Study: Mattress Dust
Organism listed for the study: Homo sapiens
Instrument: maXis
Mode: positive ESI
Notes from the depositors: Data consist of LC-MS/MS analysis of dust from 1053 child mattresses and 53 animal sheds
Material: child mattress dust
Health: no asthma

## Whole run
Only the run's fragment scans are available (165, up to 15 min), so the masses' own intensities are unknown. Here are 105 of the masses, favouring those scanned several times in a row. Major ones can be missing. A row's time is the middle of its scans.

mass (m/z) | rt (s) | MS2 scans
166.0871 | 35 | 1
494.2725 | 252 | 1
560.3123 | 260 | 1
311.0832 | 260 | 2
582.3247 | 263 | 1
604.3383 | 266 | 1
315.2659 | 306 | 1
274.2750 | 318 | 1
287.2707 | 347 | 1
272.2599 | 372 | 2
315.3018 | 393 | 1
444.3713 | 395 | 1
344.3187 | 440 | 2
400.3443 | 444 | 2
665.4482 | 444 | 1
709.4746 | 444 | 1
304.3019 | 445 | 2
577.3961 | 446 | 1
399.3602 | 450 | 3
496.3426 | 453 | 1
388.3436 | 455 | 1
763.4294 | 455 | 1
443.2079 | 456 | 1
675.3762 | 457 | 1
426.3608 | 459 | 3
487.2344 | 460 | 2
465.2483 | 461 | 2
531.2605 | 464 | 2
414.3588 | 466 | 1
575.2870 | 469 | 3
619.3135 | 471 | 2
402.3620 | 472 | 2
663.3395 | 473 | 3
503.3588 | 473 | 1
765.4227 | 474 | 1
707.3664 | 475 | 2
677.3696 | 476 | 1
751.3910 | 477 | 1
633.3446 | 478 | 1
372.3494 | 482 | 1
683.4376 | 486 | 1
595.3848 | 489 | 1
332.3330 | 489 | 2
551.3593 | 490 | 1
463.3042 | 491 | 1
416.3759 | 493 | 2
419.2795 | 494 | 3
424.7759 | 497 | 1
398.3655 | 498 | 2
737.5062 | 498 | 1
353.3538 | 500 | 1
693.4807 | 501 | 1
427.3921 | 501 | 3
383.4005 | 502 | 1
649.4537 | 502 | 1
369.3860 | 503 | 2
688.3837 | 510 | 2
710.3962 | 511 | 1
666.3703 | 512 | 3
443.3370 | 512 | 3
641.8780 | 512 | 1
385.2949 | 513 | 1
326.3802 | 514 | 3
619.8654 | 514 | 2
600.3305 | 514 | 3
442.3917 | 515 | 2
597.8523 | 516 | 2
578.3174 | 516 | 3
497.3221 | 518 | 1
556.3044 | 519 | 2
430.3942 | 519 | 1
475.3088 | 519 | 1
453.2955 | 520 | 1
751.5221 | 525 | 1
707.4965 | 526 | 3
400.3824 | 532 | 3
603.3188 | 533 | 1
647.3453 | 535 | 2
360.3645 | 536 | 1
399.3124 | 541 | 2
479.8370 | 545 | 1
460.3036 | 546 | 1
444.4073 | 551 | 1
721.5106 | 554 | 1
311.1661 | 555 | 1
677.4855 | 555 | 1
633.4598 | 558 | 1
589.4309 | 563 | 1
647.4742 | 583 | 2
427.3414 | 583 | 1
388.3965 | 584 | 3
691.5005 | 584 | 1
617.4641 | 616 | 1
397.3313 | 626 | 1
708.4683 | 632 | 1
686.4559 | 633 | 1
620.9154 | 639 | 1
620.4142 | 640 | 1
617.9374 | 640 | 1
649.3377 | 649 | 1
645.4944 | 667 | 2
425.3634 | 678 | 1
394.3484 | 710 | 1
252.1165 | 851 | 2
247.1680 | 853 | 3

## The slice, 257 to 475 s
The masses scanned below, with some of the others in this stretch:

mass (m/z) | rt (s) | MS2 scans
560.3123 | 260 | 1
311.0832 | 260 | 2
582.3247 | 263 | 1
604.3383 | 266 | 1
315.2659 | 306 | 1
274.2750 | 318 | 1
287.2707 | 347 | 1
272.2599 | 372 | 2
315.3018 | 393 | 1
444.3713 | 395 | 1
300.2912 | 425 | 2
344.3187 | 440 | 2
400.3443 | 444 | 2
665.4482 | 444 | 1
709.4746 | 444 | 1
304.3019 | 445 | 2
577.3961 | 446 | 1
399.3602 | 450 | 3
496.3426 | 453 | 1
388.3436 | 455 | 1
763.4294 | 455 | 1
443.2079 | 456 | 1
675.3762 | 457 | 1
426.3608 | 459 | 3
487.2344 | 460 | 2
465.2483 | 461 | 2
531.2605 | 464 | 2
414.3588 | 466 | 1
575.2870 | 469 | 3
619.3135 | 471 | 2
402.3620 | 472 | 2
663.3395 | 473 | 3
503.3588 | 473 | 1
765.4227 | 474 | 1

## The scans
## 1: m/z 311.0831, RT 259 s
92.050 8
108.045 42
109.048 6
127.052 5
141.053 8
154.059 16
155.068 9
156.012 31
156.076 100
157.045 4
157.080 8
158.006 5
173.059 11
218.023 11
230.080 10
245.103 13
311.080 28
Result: [M+H]+ of C12H14N4O4S, probably Sulfadimethoxine, COc1cc(NS(=O)(=O)c2ccc(N)cc2)nc(OC)n1. (p = 0.70). Class: Benzene and substituted derivatives. This scan alone may not settle the call.
Candidates for C12H14N4O4S [M+H]+, with the chance of each:
0.70 Sulfadimethoxine, COc1cc(NS(=O)(=O)c2ccc(N)cc2)nc(OC)n1
0.08 sulphamoprine, COc1cc(OC)nc(NS(=O)(=O)c2ccc(N)cc2)n1
0.04 Sulfadoxine, COc1ncnc(NS(=O)(=O)c2ccc(N)cc2)c1OC
0.18 something else
Peaks:
92.050 = C6H6N+
108.045 = C6H6NO+
127.052 = C5H7N2O2+
156.012 = C6H6NO2S+
156.076 = C6H10N3O2+
218.023 = C6H8N3O4S+ (loss of C6H7N)
245.103 = C12H13N4O2+ (loss of H2O2S)
311.080 = precursor

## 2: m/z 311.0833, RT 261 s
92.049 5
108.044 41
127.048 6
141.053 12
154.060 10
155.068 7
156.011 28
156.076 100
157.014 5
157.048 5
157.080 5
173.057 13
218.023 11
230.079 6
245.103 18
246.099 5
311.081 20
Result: [M+H]+ of C12H14N4O4S, probably Sulfadimethoxine, COc1cc(NS(=O)(=O)c2ccc(N)cc2)nc(OC)n1. (p = 0.70). Class: Benzene and substituted derivatives. This scan alone may not settle the call.
Candidates for C12H14N4O4S [M+H]+, with the chance of each:
0.70 Sulfadimethoxine, COc1cc(NS(=O)(=O)c2ccc(N)cc2)nc(OC)n1
0.08 sulphamoprine, COc1cc(OC)nc(NS(=O)(=O)c2ccc(N)cc2)n1
0.04 Sulfadoxine, COc1ncnc(NS(=O)(=O)c2ccc(N)cc2)c1OC
0.18 something else
Peaks:
92.049 = C6H6N+
108.044 = C6H6NO+
154.060 = C6H8N3O2+
156.011 = C6H6NO2S+
156.076 = C6H10N3O2+
173.057 = C6H9N2O4+
218.023 = C6H8N3O4S+ (loss of C6H7N)
245.103 = C12H13N4O2+ (loss of H2O2S)
311.081 = precursor

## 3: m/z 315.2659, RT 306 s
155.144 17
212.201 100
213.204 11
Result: [M+H]+ of C17H34N2O3; best candidate, uncertain: 2-[3-(decanoylamino)propyl-dimethylazaniumyl]acetate, CCCCCCCCCC(=O)NCCC[N+](C)(C)CC(=O)[O-]. (p = 0.54).
Candidates for C17H34N2O3 [M+H]+, with the chance of each:
0.54 2-[3-(decanoylamino)propyl-dimethylazaniumyl]acetate, CCCCCCCCCC(=O)NCCC[N+](C)(C)CC(=O)[O-]
0.46 something else
Peaks:
155.144 = C10H19O+
212.201 = C13H26NO+

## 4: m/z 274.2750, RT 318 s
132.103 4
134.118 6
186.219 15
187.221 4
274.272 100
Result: Tentative composition C16H36NO2+. This scan alone may not settle the call.

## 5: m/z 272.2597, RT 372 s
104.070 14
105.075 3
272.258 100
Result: The ion is C16H34NO2+. (p = 1.00).
Peaks:
104.070 = C4H10NO2+
272.258 = precursor

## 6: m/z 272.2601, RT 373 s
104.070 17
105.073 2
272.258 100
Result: The ion is C16H34NO2+. (p = 1.00).
Peaks:
104.070 = C4H10NO2+
272.258 = precursor

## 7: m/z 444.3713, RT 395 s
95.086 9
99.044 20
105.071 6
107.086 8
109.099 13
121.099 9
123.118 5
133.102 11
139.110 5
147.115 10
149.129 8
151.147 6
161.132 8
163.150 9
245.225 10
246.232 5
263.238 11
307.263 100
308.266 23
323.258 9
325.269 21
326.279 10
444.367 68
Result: Fragments with one fitting formula: 163.150 C12H19+, 123.118 C9H15+, 107.086 C8H11+. No confident formula. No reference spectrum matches.

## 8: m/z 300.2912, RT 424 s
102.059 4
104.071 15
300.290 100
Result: The ion is C18H38NO2+. This scan alone may not settle the call. (p = 0.91).
Peaks:
104.071 = C4H10NO2+
300.290 = precursor

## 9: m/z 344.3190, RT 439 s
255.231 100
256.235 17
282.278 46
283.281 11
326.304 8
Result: Tentative composition C20H42NO3+. (p = 0.74).
Peaks:
255.231 = C16H31O2+ (loss of C4H11NO)
282.278 = C18H36NO+ (loss of C2H6O2)
326.304 = C20H40NO2+ (loss of H2O)

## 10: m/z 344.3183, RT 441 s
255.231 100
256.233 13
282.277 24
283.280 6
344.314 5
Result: Tentative composition C20H42NO3+. (p = 0.74).
Peaks:
255.231 = C16H31O2+ (loss of C4H11NO)
282.277 = C18H36NO+ (loss of C2H6O2)
344.314 = precursor

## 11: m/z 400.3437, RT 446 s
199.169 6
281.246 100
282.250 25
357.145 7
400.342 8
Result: Tentative composition C23H46NO4+. (p = 0.74).
Candidates for C23H46NO4 [M]+, with the chance of each:
0.16 2-[(3S)-3-acetyloxyhexadecanoyl]oxyethyl-trimethylazanium, CCCCCCCCCCCCCC(CC(=O)OCC[N+](C)(C)C)OC(C)=O
0.84 something else
Peaks:
199.169 = C12H23O2+
281.246 = C18H33O2+
400.342 = precursor

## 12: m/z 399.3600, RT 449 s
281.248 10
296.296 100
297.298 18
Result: [M+H]+ of C23H46N2O3; probably pendecamaine, CCCCCCCCCCCCCCCC(=O)NCCC[N+](C)(C)CC(=O)[O-] or a near isomer. (p = 0.80). Class: Carboxylic acids and derivatives.
Peaks:
281.248 = C18H33O2+
296.296 = C19H38NO+

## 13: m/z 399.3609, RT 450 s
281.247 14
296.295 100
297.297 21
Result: [M+H]+ of C23H46N2O3; probably pendecamaine, CCCCCCCCCCCCCCCC(=O)NCCC[N+](C)(C)CC(=O)[O-] or a near isomer. (p = 0.80). Class: Carboxylic acids and derivatives.
Peaks:
281.247 = C18H33O2+
296.295 = C19H38NO+

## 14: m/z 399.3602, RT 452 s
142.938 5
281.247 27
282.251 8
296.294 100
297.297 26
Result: [M+H]+ of C23H46N2O3; probably pendecamaine, CCCCCCCCCCCCCCCC(=O)NCCC[N+](C)(C)CC(=O)[O-] or a near isomer. (p = 0.79). Class: Carboxylic acids and derivatives.
Peaks:
281.247 = C18H33O2+
296.294 = C19H38NO+

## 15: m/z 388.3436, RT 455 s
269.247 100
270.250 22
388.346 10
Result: Ion C22H46NO4+, likely [M]+ of C22H46NO4; structure open. (p = 0.73).
Candidates for C22H46NO4 [M]+, with the chance of each:
0.14 CCCCCCCCCCCCCCC(=O)OCC[N+](C)(CCO)CCO (in silico)
0.03 CCCCCCCCCCCCCC(=O)OCCC[N+](C)(CCO)CCO (in silico)
0.83 something else
Peaks:
269.247 = C17H33O2+
388.346 = precursor

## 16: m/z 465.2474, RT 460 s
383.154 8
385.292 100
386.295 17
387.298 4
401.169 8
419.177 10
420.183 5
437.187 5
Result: [M+Na]+ of C20H42O8S; a weak lead is CCCCCCCCCCCCOCCOCCOCCOCCOS(=O)(=O)O or something close to it. (p = 0.66).
Peaks:
385.292 = C20H42NaO5+ (loss of SO3)

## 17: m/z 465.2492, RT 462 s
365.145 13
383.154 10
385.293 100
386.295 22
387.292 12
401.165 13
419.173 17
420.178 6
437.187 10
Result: [M+Na]+ of C20H42O8S; a weak lead is CCCCCCCCCCCCOCCOCCOCCOCCOS(=O)(=O)O or something close to it. (p = 0.66).
Peaks:
385.293 = C20H42NaO5+ (loss of SO3)

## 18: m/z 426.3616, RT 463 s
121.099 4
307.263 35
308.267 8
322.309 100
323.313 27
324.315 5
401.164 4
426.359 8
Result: Candidate ion formulas, none certain: C25H48NO4+ 0.19. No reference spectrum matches.

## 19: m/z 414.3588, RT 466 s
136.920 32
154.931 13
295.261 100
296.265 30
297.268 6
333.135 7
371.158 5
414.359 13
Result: Tentative composition C24H48NO4+. (p = 0.78).
Candidates for C24H48NO4 [M]+, with the chance of each:
0.12 2-(3-acetyloxyheptadecanoyloxy)ethyl-trimethylazanium, CCCCCCCCCCCCCCC(CC(=O)OCC[N+](C)(C)C)OC(C)=O
0.88 something else
Peaks:
295.261 = C19H35O2+
414.359 = precursor

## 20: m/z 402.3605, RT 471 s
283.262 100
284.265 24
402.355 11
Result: Tentative composition C23H48NO4+. (p = 0.63).
Candidates for C23H48NO4 [M]+, with the chance of each:
0.47 2-hexadecanoyloxyethyl-bis(2-hydroxyethyl)-methylazanium, CCCCCCCCCCCCCCCC(=O)OCC[N+](C)(CCO)CCO
0.53 something else
Peaks:
283.262 = C18H35O2+
402.355 = precursor

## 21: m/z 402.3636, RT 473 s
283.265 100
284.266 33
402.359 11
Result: Tentative composition C23H48NO4+. (p = 0.63).
Candidates for C23H48NO4 [M]+, with the chance of each:
0.47 2-hexadecanoyloxyethyl-bis(2-hydroxyethyl)-methylazanium, CCCCCCCCCCCCCCCC(=O)OCC[N+](C)(CCO)CCO
0.53 something else
Peaks:
283.265 = C18H35O2+
402.359 = precursor

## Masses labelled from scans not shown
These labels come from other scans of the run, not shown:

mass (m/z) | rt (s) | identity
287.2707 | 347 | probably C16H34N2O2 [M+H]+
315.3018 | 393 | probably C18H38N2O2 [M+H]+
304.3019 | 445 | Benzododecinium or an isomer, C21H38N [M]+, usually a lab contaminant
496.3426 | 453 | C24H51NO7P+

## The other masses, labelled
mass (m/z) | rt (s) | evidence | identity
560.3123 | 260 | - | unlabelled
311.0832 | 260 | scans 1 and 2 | likely Sulfadimethoxine, C12H14N4O4S [M+H]+, often an added standard
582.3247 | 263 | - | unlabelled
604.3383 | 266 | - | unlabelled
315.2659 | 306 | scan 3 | tentatively 2-[3-(decanoylamino)propyl-dimethylazaniumyl]acetate, C17H34N2O3 [M+H]+, usually a lab contaminant
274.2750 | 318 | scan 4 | tentatively C16H36NO2+
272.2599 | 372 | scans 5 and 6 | C16H34NO2+
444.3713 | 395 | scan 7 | unlabelled
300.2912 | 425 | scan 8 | probably C18H38NO2+
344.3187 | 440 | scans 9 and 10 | tentatively C20H42NO3+
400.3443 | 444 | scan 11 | tentatively C23H46NO4+
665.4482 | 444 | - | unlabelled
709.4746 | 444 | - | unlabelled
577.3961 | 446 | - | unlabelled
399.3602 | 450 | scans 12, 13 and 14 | likely pendecamaine or an isomer, C23H46N2O3 [M+H]+, usually a lab contaminant
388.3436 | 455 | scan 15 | probably C22H46NO4 [M]+
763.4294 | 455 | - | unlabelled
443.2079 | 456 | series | likely a PEG-type polymer or detergent, in a series 44.026 Da apart in neutral mass
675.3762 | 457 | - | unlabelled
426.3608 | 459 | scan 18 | unlabelled
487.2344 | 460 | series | likely a PEG-type polymer or detergent, in a series 44.026 Da apart in neutral mass
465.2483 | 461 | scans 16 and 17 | tentatively CCCCCCCCCCCCOCCOCCOCCOCCOS(=O)(=O)O or an isomer, C20H42O8S [M+Na]+, usually a lab contaminant
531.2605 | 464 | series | likely a PEG-type polymer or detergent, in a series 44.026 Da apart in neutral mass
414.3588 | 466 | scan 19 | tentatively C24H48NO4+
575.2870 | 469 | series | likely a PEG-type polymer or detergent, in a series 44.026 Da apart in neutral mass
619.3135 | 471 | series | likely a PEG-type polymer or detergent, in a series 44.026 Da apart in neutral mass
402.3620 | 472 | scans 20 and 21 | tentatively C23H48NO4+
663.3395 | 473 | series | likely a PEG-type polymer or detergent, in a series 44.026 Da apart in neutral mass
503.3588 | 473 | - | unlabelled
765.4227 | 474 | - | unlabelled